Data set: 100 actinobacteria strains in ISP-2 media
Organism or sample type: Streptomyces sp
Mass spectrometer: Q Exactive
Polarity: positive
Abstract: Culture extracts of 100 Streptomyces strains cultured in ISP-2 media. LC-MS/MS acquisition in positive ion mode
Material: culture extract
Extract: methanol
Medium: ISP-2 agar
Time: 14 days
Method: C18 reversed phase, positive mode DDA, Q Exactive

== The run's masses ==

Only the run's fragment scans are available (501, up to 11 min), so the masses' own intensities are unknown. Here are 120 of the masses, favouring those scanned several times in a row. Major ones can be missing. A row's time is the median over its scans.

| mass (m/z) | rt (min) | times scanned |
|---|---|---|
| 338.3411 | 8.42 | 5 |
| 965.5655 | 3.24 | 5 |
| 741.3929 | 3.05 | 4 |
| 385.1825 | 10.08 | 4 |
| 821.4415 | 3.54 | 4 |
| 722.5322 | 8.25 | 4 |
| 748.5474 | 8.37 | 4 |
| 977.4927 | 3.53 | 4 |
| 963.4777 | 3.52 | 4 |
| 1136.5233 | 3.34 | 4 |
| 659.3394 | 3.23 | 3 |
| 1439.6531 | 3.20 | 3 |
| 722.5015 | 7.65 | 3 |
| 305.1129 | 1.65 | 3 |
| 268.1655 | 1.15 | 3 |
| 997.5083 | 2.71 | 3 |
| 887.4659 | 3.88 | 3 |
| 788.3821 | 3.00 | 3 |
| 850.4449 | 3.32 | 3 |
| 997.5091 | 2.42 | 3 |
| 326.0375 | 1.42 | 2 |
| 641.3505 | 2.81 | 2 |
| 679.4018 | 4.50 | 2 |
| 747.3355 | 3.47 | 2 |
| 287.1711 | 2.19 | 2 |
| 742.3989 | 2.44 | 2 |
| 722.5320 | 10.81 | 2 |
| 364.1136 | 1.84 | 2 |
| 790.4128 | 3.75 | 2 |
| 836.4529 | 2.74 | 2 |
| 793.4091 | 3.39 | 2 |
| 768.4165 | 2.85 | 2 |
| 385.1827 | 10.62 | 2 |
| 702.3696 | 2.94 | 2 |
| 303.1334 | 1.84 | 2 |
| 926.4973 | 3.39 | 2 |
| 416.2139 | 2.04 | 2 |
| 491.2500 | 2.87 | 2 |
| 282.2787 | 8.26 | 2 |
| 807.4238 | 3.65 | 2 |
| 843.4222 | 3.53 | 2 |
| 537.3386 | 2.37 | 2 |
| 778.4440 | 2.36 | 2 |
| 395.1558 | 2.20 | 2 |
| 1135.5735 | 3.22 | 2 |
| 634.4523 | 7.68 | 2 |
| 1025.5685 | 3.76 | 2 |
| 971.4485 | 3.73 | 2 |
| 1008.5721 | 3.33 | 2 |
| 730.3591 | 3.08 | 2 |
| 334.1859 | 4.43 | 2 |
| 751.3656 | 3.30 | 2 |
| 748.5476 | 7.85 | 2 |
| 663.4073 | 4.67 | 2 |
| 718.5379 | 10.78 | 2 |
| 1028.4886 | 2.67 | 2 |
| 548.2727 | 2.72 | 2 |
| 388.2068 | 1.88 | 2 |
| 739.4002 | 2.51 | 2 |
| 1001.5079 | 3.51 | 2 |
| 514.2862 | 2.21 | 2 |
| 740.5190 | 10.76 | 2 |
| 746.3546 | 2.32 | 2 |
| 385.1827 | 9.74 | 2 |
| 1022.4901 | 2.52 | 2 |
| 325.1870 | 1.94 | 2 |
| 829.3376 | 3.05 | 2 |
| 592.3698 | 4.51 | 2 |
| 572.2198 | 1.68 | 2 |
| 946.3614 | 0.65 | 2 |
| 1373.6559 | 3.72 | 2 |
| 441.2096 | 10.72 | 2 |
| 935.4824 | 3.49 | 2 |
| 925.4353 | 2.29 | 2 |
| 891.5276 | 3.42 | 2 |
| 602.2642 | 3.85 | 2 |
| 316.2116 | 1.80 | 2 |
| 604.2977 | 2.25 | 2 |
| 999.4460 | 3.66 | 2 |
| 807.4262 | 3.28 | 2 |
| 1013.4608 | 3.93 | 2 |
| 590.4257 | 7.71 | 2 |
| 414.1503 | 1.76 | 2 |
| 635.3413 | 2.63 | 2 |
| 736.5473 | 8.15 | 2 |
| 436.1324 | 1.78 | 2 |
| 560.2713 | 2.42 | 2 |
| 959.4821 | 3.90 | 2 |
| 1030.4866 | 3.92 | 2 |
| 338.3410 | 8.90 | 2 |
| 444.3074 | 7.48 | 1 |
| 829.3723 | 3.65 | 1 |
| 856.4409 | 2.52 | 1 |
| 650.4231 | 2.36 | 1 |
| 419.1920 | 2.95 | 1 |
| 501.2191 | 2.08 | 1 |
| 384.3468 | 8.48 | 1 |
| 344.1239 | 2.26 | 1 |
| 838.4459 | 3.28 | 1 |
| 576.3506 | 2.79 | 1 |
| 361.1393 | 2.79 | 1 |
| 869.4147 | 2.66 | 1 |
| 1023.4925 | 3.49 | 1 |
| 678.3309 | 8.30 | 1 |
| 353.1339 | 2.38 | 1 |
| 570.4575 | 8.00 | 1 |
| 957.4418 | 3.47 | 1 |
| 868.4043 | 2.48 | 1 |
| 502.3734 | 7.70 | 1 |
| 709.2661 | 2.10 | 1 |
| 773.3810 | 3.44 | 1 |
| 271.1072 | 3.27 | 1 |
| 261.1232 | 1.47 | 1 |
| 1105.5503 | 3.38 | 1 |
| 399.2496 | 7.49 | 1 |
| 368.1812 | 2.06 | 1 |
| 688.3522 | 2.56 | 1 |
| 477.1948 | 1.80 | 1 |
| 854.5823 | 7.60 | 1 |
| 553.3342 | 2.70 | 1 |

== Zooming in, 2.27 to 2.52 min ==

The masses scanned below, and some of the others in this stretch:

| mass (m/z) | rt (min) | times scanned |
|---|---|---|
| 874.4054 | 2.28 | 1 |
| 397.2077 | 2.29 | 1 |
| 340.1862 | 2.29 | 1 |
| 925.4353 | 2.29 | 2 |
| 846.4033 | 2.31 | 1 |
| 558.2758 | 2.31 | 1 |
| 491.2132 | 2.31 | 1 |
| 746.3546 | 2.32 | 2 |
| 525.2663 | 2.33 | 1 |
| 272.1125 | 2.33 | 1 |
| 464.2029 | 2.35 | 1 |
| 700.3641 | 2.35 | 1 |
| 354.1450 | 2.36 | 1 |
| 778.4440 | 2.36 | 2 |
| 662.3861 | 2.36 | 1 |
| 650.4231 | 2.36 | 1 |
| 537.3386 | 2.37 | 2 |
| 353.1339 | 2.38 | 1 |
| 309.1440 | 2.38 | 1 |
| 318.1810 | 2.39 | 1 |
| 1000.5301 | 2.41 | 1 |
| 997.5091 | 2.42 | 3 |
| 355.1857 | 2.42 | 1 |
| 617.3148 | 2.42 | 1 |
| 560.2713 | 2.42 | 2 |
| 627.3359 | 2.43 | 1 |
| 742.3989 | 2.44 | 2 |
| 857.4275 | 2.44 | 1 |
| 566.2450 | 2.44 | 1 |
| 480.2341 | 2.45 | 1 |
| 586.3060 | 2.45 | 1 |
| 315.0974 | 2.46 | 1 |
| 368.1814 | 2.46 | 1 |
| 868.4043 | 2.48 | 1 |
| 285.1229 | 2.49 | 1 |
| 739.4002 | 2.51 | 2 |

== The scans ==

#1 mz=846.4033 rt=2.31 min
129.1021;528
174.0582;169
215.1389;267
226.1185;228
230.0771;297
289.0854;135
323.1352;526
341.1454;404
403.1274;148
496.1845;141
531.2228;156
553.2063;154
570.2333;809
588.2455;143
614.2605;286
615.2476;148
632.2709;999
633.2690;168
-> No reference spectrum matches. No formula scored well.

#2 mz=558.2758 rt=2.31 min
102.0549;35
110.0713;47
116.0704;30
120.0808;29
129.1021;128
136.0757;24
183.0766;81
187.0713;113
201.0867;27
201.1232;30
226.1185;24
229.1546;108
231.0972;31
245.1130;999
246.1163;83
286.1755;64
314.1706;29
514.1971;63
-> C24H40N5O10+; most likely C24H39N5O10 as [M+H]+. No structure assigned. This scan alone may not settle the call.
Candidates for C24H39N5O10 [M+H]+, with the chance of each: CCC(C)C(NC(=O)C(NC(=O)C(N)CC(=O)O)C(C)C)C(=O)NC(CC(=O)O)C(=O)N1CCCC1C(=O)O (in silico): 8% | CCC(C)C(N)C(=O)NC(C)C(=O)NC(CCC(=O)O)C(=O)NC(CCC(=O)O)C(=O)N1CCCC1C(=O)O: 3% | other: 89%
Annotated peaks: 286.1755 C13H24N3O4+ | 245.1130 C10H17N2O5+ | 229.1546 C11H21N2O3+ | 187.0713 C7H11N2O4+ | 183.0766 C8H11N2O3+ | 129.1021 C6H13N2O+ | 110.0713 C5H8N3+

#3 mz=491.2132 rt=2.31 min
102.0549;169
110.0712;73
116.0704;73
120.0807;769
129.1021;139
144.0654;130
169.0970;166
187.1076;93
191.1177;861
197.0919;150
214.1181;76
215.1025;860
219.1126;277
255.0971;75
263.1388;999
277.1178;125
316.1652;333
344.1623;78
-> Tentative composition C23H31N4O8+.
Annotated peaks: 316.1652 C17H22N3O3+ | 277.1178 C14H17N2O4+ | 263.1388 C14H19N2O3+ | 255.0971 C11H15N2O5+ | 219.1126 C12H15N2O2+ | 215.1025 C9H15N2O4+ | 214.1181 C9H16N3O3+ | 197.0919 C9H13N2O3+ | 191.1177 C11H15N2O+ | 187.1076 C8H15N2O3+ | 169.0970 C8H13N2O2+ | 144.0654 C6H10NO3+ | 129.1021 C6H13N2O+ | 120.0807 C8H10N+ | 116.0704 C5H10NO2+ | 110.0712 C5H8N3+ | 102.0549 C4H8NO2+

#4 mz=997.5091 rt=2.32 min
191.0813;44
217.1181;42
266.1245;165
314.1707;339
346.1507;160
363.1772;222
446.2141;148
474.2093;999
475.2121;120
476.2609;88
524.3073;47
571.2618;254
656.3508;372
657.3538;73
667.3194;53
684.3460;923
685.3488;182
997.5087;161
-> C46H69N12O13+; most likely C46H68N12O13 as [M+H]+. No structure assigned.
Candidates for C46H68N12O13 [M+H]+, with the chance of each: CC(C)CC(NC(=O)C1CCCN1C(=O)C(CCC(N)=O)NC(=O)C(Cc1cnc[nH]1)NC(=O)C1CCCN1C(=O)C1CCC(=O)N1)C(=O)N1CCCC1C(=O)N1CCCC1C(=O)NC(C(=O)O)C(C)O (in silico): 8% | CCC(C)C(NC(=O)C1CCCN1C(=O)C(CCC(N)=O)NC(=O)C(Cc1cnc[nH]1)NC(=O)C1CCCN1C(=O)C1CCC(=O)N1)C(=O)N1CCCC1C(=O)N1CCCC1C(=O)NC(C(=O)O)C(C)O (in silico): 3% | other: 89%
Annotated peaks: 997.5087 C46H69N12O13+ (precursor) | 217.1181 C9H17N2O4+ | 191.0813 C10H11N2O2+

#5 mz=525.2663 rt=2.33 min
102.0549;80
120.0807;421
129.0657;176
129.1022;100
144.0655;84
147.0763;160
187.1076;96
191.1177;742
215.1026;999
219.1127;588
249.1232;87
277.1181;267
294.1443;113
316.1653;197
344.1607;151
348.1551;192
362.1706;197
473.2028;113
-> Tentative composition C23H37N6O8+. This scan alone may not settle the call.
Annotated peaks: 362.1706 C18H24N3O5+ | 348.1551 C17H22N3O5+ | 344.1607 C18H22N3O4+ | 316.1653 C17H22N3O3+ | 294.1443 C14H20N3O4+ | 277.1181 C14H17N2O4+ | 249.1232 C13H17N2O3+ | 219.1127 C12H15N2O2+ | 215.1026 C9H15N2O4+ | 191.1177 C11H15N2O+ | 187.1076 C8H15N2O3+ | 147.0763 C5H11N2O3+ | 144.0655 C6H10NO3+ | 129.1022 C6H13N2O+ | 129.0657 C5H9N2O2+ | 120.0807 C8H10N+ | 102.0549 C4H8NO2+

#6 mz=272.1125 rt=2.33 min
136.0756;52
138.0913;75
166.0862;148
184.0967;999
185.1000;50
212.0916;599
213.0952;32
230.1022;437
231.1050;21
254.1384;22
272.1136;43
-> C12H18NO6+; most likely C12H17NO6 as [M+H]+. No structure assigned. Likely class: Carboxylic acids and derivatives.
Annotated peaks: 272.1136 C12H18NO6+ (precursor) | 230.1022 C10H16NO5+ | 212.0916 C10H14NO4+ | 184.0967 C9H14NO3+ | 166.0862 C9H12NO2+ | 138.0913 C8H12NO+ | 136.0756 C8H10NO+

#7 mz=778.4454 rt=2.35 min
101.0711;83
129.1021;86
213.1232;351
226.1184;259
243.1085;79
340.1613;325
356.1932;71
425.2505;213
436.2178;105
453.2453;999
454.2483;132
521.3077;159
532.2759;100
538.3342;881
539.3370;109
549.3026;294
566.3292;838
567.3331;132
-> Tentatively CCC(C)C(NC(=O)C(CC(N)=O)NC(=O)C(CCC(N)=O)NC(=O)C1CCCN1C(=O)C(N)CC(C)C)C(=O)N1CCCC1C(=O)N1CCCC1C(=O)O or a related isomer (C36H59N9O10, [M+H]+). Likely class: Polypeptides.
Candidates for C36H59N9O10 [M+H]+, with the chance of each: CCC(C)C(NC(=O)C(CC(N)=O)NC(=O)C(CCC(N)=O)NC(=O)C1CCCN1C(=O)C(N)CC(C)C)C(=O)N1CCCC1C(=O)N1CCCC1C(=O)O: 26% | other: 74%
Annotated peaks: 549.3026 C26H41N6O7+ | 532.2759 C26H38N5O7+ | 226.1184 C10H16N3O3+ | 213.1232 C10H17N2O3+ | 129.1021 C6H13N2O+ | 101.0711 C4H9N2O+

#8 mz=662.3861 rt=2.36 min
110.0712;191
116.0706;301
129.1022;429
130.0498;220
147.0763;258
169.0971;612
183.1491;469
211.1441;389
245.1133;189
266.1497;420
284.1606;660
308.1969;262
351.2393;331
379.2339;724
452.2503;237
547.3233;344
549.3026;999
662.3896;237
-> C32H52N7O8+; most likely C32H51N7O8 as [M+H]+. No structure assigned.
Annotated peaks: 662.3896 C32H52N7O8+ (precursor) | 549.3026 C26H41N6O7+ | 547.3233 C27H43N6O6+ | 452.2503 C21H34N5O6+ | 308.1969 C16H26N3O3+ | 266.1497 C13H20N3O3+ | 211.1441 C11H19N2O2+ | 183.1491 C10H19N2O+ | 169.0971 C8H13N2O2+ | 147.0763 C5H11N2O3+ | 130.0498 C5H8NO3+ | 129.1022 C6H13N2O+ | 116.0706 C5H10NO2+ | 110.0712 C5H8N3+

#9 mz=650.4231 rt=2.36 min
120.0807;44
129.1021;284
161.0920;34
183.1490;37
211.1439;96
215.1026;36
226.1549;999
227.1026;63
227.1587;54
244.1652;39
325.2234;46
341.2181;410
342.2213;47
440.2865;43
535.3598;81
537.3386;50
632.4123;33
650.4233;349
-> C32H56N7O7+; most likely C32H55N7O7 as [M+H]+. No structure assigned. Likely class: Polypeptides.
Annotated peaks: 650.4233 C32H56N7O7+ (precursor) | 537.3386 C26H45N6O6+ | 535.3598 C27H47N6O5+ | 440.2865 C21H38N5O5+ | 341.2181 C16H29N4O4+ | 227.1026 C10H15N2O4+ | 226.1549 C11H20N3O2+ | 211.1439 C11H19N2O2+ | 129.1021 C6H13N2O+ | 120.0807 C8H10N+

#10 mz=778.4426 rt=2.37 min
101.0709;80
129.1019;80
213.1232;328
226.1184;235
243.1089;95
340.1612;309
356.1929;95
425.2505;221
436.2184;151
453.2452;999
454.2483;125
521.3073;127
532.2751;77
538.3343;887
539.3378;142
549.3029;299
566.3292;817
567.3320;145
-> Tentatively CCC(C)C(NC(=O)C(CC(N)=O)NC(=O)C(CCC(N)=O)NC(=O)C1CCCN1C(=O)C(N)CC(C)C)C(=O)N1CCCC1C(=O)N1CCCC1C(=O)O or a related isomer (C36H59N9O10, [M+H]+).
Candidates for C36H59N9O10 [M+H]+, with the chance of each: CCC(C)C(NC(=O)C(CC(N)=O)NC(=O)C(CCC(N)=O)NC(=O)C1CCCN1C(=O)C(N)CC(C)C)C(=O)N1CCCC1C(=O)N1CCCC1C(=O)O: 26% | other: 74%
Annotated peaks: 566.3292 C26H44N7O7+ | 226.1184 C10H16N3O3+ | 213.1232 C10H17N2O3+ | 129.1019 C6H13N2O+ | 101.0709 C4H9N2O+

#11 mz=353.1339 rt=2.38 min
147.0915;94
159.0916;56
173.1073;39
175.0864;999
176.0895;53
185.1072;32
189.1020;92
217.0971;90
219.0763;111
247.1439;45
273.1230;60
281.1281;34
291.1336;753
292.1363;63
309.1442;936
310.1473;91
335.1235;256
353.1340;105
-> Likely Cc1cc2nc(C(=O)O)c(=O)n(CC(O)C(O)C(O)CO)c2cc1C (C16H20N2O7, [M+H]+). Likely class: Diazanaphthalenes.
Candidates for C16H20N2O7 [M+H]+, with the chance of each: Cc1cc2nc(C(=O)O)c(=O)n(CC(O)C(O)C(O)CO)c2cc1C: 70% | other: 30%
Annotated peaks: 353.1340 C16H21N2O7+ (precursor) | 335.1235 C16H19N2O6+ | 309.1442 C15H21N2O5+ | 291.1336 C15H19N2O4+ | 273.1230 C15H17N2O3+ | 247.1439 C14H19N2O2+ | 219.0763 C11H11N2O3+ (piece *n1c(=O)c(C(=O)O)nc2cc(C)c(C)cc21) | 217.0971 C12H13N2O2+ | 189.1020 C11H13N2O+ | 175.0864 C10H11N2O+ | 159.0916 C10H11N2+ | 147.0915 C9H11N2+

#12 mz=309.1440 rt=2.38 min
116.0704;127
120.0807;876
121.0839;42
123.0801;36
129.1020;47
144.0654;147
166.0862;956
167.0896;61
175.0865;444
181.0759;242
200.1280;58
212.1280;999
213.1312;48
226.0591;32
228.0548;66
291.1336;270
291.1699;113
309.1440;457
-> Ion formula C15H21N2O5+; adduct and structure open. Likely class: Carboxylic acids and derivatives.
Annotated peaks: 309.1440 C15H21N2O5+ (precursor) | 291.1336 C15H19N2O4+ | 212.1280 C11H18NO3+ | 200.1280 C10H18NO3+ | 181.0759 C12H9N2+ | 175.0865 C10H11N2O+ | 166.0862 C9H12NO2+ | 144.0654 C6H10NO3+ | 129.1020 C6H13N2O+ | 120.0807 C8H10N+ | 116.0704 C5H10NO2+

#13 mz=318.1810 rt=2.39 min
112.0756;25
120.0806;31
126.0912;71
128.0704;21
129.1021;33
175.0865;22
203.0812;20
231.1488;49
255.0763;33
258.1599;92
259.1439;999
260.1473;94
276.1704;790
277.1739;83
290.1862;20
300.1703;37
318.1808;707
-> C17H24N3O3+; most likely C17H23N3O3 as [M+H]+. No structure assigned. Likely class: Carboxylic acids and derivatives.
Candidates for C17H23N3O3 [M+H]+, with the chance of each: CC(=O)NCCCCC1NC(=O)C(Cc2ccccc2)NC1=O (in silico): 17% | other: 83%
Annotated peaks: 318.1808 C17H24N3O3+ (precursor) | 276.1704 C15H22N3O2+ | 259.1439 C15H19N2O2+ | 258.1599 C15H20N3O+ | 231.1488 C14H19N2O+ | 126.0912 C7H12NO+

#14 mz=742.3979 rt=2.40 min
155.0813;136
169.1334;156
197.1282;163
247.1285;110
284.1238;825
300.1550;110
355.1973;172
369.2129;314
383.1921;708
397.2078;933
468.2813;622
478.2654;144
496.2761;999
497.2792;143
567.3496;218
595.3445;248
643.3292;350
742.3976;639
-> Tentatively CCC(C)C(NC(=O)C(CCC(=O)O)NC(=O)CNC(=O)C1CCCN1C(=O)C(N)C(C)C)C(=O)NC(C(=O)NC(CCC(=O)O)C(=O)O)C(C)C or a related isomer (C33H55N7O12, [M+H]+).
Annotated peaks: 742.3976 C33H56N7O12+ (precursor) | 643.3292 C28H47N6O11+ | 300.1550 C13H22N3O5+ | 284.1238 C12H18N3O5+ | 247.1285 C10H19N2O5+ | 197.1282 C10H17N2O2+ | 169.1334 C9H17N2O+ | 155.0813 C7H11N2O2+

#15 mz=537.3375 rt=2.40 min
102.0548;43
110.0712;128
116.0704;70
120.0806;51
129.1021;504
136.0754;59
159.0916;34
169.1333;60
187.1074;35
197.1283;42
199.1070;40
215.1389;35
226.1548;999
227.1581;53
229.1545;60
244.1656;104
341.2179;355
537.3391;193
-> C26H45N6O6+; most likely C26H44N6O6 as [M+H]+. No structure assigned. Likely class: Polypeptides.
Candidates for C26H44N6O6 [M+H]+, with the chance of each: CC(C)C(NC(=O)C1CCCN1)C(=O)N1CCCC1C(=O)NC(CCCCN)C(=O)N1CCCC1C(=O)O (in silico): 17% | other: 83%
Annotated peaks: 537.3391 C26H45N6O6+ (precursor) | 341.2179 C16H29N4O4+ | 244.1656 C11H22N3O3+ | 229.1545 C11H21N2O3+ | 226.1548 C11H20N3O2+ | 197.1283 C10H17N2O2+ | 169.1333 C9H17N2O+ | 136.0754 C8H10NO+ | 129.1021 C6H13N2O+ | 120.0806 C8H10N+ | 116.0704 C5H10NO2+ | 110.0712 C5H8N3+ | 102.0548 C4H8NO2+

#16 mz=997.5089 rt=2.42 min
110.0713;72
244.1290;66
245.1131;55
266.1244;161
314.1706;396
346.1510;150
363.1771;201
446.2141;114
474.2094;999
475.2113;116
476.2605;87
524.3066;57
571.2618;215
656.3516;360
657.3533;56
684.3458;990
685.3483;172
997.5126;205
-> C46H69N12O13+; most likely C46H68N12O13 as [M+H]+. No structure assigned.
Candidates for C46H68N12O13 [M+H]+, with the chance of each: CC(C)CC(NC(=O)C1CCCN1C(=O)C(CCC(N)=O)NC(=O)C(Cc1cnc[nH]1)NC(=O)C1CCCN1C(=O)C1CCC(=O)N1)C(=O)N1CCCC1C(=O)N1CCCC1C(=O)NC(C(=O)O)C(C)O (in silico): 8% | CCC(C)C(NC(=O)C1CCCN1C(=O)C(CCC(N)=O)NC(=O)C(Cc1cnc[nH]1)NC(=O)C1CCCN1C(=O)C1CCC(=O)N1)C(=O)N1CCCC1C(=O)N1CCCC1C(=O)NC(C(=O)O)C(C)O (in silico): 3% | other: 89%
Annotated peaks: 997.5126 C46H69N12O13+ (precursor) | 314.1706 C14H24N3O5+ | 245.1131 C10H17N2O5+ | 244.1290 C10H18N3O4+ | 110.0713 C5H8N3+

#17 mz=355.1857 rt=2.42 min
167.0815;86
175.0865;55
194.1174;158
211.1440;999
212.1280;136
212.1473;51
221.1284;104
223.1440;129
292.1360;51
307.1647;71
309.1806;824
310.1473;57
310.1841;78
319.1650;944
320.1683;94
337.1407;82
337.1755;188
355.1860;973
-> Tentatively CC(C)CC1C(=O)N2CCCC2C2(O)OC(C(=O)O)(C(C)C)C(=O)N12 or a related isomer (C17H26N2O6, [M+H]+).
Candidates for C17H26N2O6 [M+H]+, with the chance of each: CC(C)CC1C(=O)N2CCCC2C2(O)OC(C(=O)O)(C(C)C)C(=O)N12: 27% | other: 73%
Annotated peaks: 355.1860 C17H27N2O6+ (precursor) | 337.1755 C17H25N2O5+ | 319.1650 C17H23N2O4+ | 309.1806 C16H25N2O4+ | 307.1647 C16H23N2O4+ | 223.1440 C12H19N2O2+ | 221.1284 C12H17N2O2+ | 212.1280 C11H18NO3+ | 211.1440 C11H19N2O2+ | 194.1174 C11H16NO2+ | 175.0865 C10H11N2O+ | 167.0815 C8H11N2O2+

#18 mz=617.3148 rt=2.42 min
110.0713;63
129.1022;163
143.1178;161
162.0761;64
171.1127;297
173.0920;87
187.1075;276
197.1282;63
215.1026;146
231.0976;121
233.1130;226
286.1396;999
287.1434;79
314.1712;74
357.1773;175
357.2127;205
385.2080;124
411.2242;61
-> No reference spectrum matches. Ranked ion formulas (unconfirmed): C26H45N6O11+, score 0.11. By mass alone: 173.0920 C7H13N2O3+.

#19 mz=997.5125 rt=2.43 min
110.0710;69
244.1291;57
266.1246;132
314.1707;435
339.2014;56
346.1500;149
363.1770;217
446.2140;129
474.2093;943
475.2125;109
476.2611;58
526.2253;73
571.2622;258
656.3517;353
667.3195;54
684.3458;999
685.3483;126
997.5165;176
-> C46H69N12O13+; most likely C46H68N12O13 as [M+H]+. No structure assigned.
Candidates for C46H68N12O13 [M+H]+, with the chance of each: CC(C)CC(NC(=O)C1CCCN1C(=O)C(CCC(N)=O)NC(=O)C(Cc1cnc[nH]1)NC(=O)C1CCCN1C(=O)C1CCC(=O)N1)C(=O)N1CCCC1C(=O)N1CCCC1C(=O)NC(C(=O)O)C(C)O (in silico): 8% | CCC(C)C(NC(=O)C1CCCN1C(=O)C(CCC(N)=O)NC(=O)C(Cc1cnc[nH]1)NC(=O)C1CCCN1C(=O)C1CCC(=O)N1)C(=O)N1CCCC1C(=O)N1CCCC1C(=O)NC(C(=O)O)C(C)O (in silico): 3% | other: 89%
Annotated peaks: 997.5165 C46H69N12O13+ (precursor) | 244.1291 C10H18N3O4+ | 110.0710 C5H8N3+

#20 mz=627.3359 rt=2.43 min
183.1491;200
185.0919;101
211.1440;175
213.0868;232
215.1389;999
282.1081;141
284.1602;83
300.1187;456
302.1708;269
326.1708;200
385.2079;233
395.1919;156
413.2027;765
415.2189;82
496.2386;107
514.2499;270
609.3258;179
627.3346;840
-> C28H47N6O10+; most likely C28H46N6O10 as [M+H]+. No structure assigned.
Annotated peaks: 627.3346 C28H47N6O10+ (precursor) | 609.3258 C28H45N6O9+ | 514.2499 C22H36N5O9+ | 496.2386 C22H34N5O8+ | 415.2189 C18H31N4O7+ | 413.2027 C18H29N4O7+ | 326.1708 C15H24N3O5+ | 302.1708 C13H24N3O5+ | 300.1187 C12H18N3O6+ | 284.1602 C13H22N3O4+ | 282.1081 C12H16N3O5+ | 215.1389 C10H19N2O3+ | 213.0868 C9H13N2O4+ | 211.1440 C11H19N2O2+ | 185.0919 C8H13N2O3+ | 183.1491 C10H19N2O+

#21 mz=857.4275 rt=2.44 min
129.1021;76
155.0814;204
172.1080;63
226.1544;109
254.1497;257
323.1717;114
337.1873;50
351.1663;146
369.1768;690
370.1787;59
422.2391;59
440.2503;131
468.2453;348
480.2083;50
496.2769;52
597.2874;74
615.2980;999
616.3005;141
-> C37H61N8O15+; most likely C37H60N8O15 as [M+H]+. No structure assigned.
Annotated peaks: 254.1497 C12H20N3O3+ | 226.1544 C11H20N3O2+ | 172.1080 C7H14N3O2+ | 155.0814 C7H11N2O2+ | 129.1021 C6H13N2O+

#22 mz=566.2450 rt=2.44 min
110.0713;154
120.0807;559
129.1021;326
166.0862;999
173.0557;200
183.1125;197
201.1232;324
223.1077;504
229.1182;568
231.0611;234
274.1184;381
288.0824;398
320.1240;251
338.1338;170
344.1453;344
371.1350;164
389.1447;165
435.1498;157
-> C25H36N5O10+; most likely C25H35N5O10 as [M+H]+. No structure assigned.
Annotated peaks: 435.1498 C19H23N4O8+ | 344.1453 C14H22N3O7+ | 338.1338 C15H20N3O6+ | 320.1240 C15H18N3O5+ | 274.1184 C14H16N3O3+ | 231.0611 C8H11N2O6+ | 229.1182 C10H17N2O4+ | 223.1077 C11H15N2O3+ | 201.1232 C9H17N2O3+ | 183.1125 C9H15N2O2+ | 173.0557 C6H9N2O4+ | 166.0862 C9H12NO2+ | 129.1021 C6H13N2O+ | 120.0807 C8H10N+ | 110.0713 C5H8N3+

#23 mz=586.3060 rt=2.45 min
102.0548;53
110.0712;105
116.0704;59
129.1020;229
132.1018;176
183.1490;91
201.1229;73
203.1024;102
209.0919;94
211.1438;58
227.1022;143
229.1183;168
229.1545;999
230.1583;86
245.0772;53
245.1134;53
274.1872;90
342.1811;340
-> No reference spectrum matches. No formula scored well. By mass alone: 116.0704 C5H10NO2+, 110.0712 C5H8N3+, 102.0548 C4H8NO2+.

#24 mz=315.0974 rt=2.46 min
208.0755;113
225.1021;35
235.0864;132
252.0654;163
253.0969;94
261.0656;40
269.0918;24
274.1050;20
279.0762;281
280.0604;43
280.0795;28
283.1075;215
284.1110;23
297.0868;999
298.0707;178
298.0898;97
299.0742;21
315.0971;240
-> C16H15N2O5+; most likely C16H14N2O5 as [M+H]+. No structure assigned.
Annotated peaks: 315.0971 C16H15N2O5+ (precursor) | 298.0707 C16H12NO5+ | 297.0868 C16H13N2O4+ | 280.0604 C16H10NO4+ | 279.0762 C16H11N2O3+ | 261.0656 C16H9N2O2+ | 253.0969 C15H13N2O2+ | 252.0654 C15H10NO3+ | 235.0864 C15H11N2O+ | 208.0755 C14H10NO+

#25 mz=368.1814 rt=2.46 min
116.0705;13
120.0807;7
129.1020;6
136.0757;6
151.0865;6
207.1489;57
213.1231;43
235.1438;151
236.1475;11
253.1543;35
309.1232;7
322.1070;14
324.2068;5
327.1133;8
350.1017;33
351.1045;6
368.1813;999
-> Tentative composition C17H26N3O6+.
Candidates for C17H25N3O6 [M+H]+, with the chance of each: Tyr-Val-Ser, CC(C)C(NC(=O)C(N)Cc1ccc(O)cc1)C(=O)NC(CO)C(=O)O: 26% | Val-Tyr-Ser, CC(C)C(N)C(=O)NC(Cc1ccc(O)cc1)C(=O)NC(CO)C(=O)O: 8% | other: 66%
Annotated peaks: 368.1813 C17H26N3O6+ (precursor) | 253.1543 C13H21N2O3+ | 235.1438 C13H19N2O2+ | 213.1231 C10H17N2O3+ | 207.1489 C12H19N2O+ | 129.1020 C6H13N2O+ | 120.0807 C8H10N+ | 116.0705 C5H10NO2+

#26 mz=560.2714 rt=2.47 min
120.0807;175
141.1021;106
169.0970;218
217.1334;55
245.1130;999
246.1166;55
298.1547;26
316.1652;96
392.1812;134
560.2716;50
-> [M+H]+ of C27H37N5O8; probably CC(N)C(=O)N1CCCC1C(=O)NC(Cc1ccccc1)C(=O)N1CCCC1C(=O)NC(CCC(=O)O)C(=O)O or a near isomer. Likely class: Polypeptides.
Annotated peaks: 560.2716 C27H38N5O8+ (precursor) | 392.1812 C19H26N3O6+ | 316.1652 C17H22N3O3+ | 245.1130 C10H17N2O5+ | 217.1334 C13H17N2O+ | 169.0970 C8H13N2O2+ | 141.1021 C7H13N2O+ | 120.0807 C8H10N+

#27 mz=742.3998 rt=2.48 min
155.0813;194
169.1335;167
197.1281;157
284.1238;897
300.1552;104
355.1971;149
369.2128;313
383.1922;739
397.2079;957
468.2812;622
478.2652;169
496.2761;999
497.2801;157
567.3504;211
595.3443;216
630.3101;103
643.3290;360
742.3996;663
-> Tentatively CCC(C)C(NC(=O)C(CCC(=O)O)NC(=O)CNC(=O)C1CCCN1C(=O)C(N)C(C)C)C(=O)NC(C(=O)NC(CCC(=O)O)C(=O)O)C(C)C or a related isomer (C33H55N7O12, [M+H]+).
Annotated peaks: 742.3996 C33H56N7O12+ (precursor) | 643.3290 C28H47N6O11+ | 284.1238 C12H18N3O5+ | 197.1281 C10H17N2O2+ | 169.1335 C9H17N2O+ | 155.0813 C7H11N2O2+

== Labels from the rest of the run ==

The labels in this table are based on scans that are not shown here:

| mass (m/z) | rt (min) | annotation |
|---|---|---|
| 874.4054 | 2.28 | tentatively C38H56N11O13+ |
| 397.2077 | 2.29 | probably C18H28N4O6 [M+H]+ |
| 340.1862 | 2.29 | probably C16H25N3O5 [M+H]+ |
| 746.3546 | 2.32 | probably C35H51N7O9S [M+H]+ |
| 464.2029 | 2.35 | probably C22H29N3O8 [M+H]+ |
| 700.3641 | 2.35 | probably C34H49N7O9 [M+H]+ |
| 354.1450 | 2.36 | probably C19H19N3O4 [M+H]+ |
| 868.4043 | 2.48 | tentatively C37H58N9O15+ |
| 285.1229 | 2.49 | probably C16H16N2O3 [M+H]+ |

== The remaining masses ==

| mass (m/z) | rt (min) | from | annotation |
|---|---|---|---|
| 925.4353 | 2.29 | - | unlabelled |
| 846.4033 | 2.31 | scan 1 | unlabelled |
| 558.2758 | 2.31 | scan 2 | probably C24H39N5O10 [M+H]+ |
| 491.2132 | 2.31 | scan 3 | tentatively C23H31N4O8+ |
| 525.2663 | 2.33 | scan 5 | tentatively C23H37N6O8+ |
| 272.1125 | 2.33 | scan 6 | probably C12H17NO6 [M+H]+ |
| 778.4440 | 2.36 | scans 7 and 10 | tentatively CCC(C)C(NC(=O)C(CC(N)=O)NC(=O)C(CCC(N)=O)NC(=O)C1CCCN1C(=O)C(N)CC(C)C)C(=O)N1CCCC1C(=O)N1CCCC1C(=O)O or an isomer, C36H59N9O10 [M+H]+ |
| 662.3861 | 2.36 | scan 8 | probably C32H51N7O8 [M+H]+ |
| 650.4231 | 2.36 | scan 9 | probably C32H55N7O7 [M+H]+ |
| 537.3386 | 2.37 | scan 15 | probably C26H44N6O6 [M+H]+ |
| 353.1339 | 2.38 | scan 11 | likely Cc1cc2nc(C(=O)O)c(=O)n(CC(O)C(O)C(O)CO)c2cc1C, C16H20N2O7 [M+H]+ |
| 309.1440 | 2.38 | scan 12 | C15H21N2O5+ |
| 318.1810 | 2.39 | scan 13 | probably C17H23N3O3 [M+H]+ |
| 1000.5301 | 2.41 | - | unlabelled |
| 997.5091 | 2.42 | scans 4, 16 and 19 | probably C46H68N12O13 [M+H]+ |
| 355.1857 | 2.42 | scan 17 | tentatively CC(C)CC1C(=O)N2CCCC2C2(O)OC(C(=O)O)(C(C)C)C(=O)N12 or an isomer, C17H26N2O6 [M+H]+ |
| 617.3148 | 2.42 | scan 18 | unlabelled |
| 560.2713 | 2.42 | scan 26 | likely CC(N)C(=O)N1CCCC1C(=O)NC(Cc1ccccc1)C(=O)N1CCCC1C(=O)NC(CCC(=O)O)C(=O)O or an isomer, C27H37N5O8 [M+H]+ |
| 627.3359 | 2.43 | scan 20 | probably C28H46N6O10 [M+H]+ |
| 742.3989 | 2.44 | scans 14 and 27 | tentatively CCC(C)C(NC(=O)C(CCC(=O)O)NC(=O)CNC(=O)C1CCCN1C(=O)C(N)C(C)C)C(=O)NC(C(=O)NC(CCC(=O)O)C(=O)O)C(C)C or an isomer, C33H55N7O12 [M+H]+ |
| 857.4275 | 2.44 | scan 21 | probably C37H60N8O15 [M+H]+ |
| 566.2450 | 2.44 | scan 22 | probably C25H35N5O10 [M+H]+ |
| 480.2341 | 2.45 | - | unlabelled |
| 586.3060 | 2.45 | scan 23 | unlabelled |
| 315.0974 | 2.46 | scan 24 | probably C16H14N2O5 [M+H]+ |
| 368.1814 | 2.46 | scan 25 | tentatively C17H26N3O6+ |
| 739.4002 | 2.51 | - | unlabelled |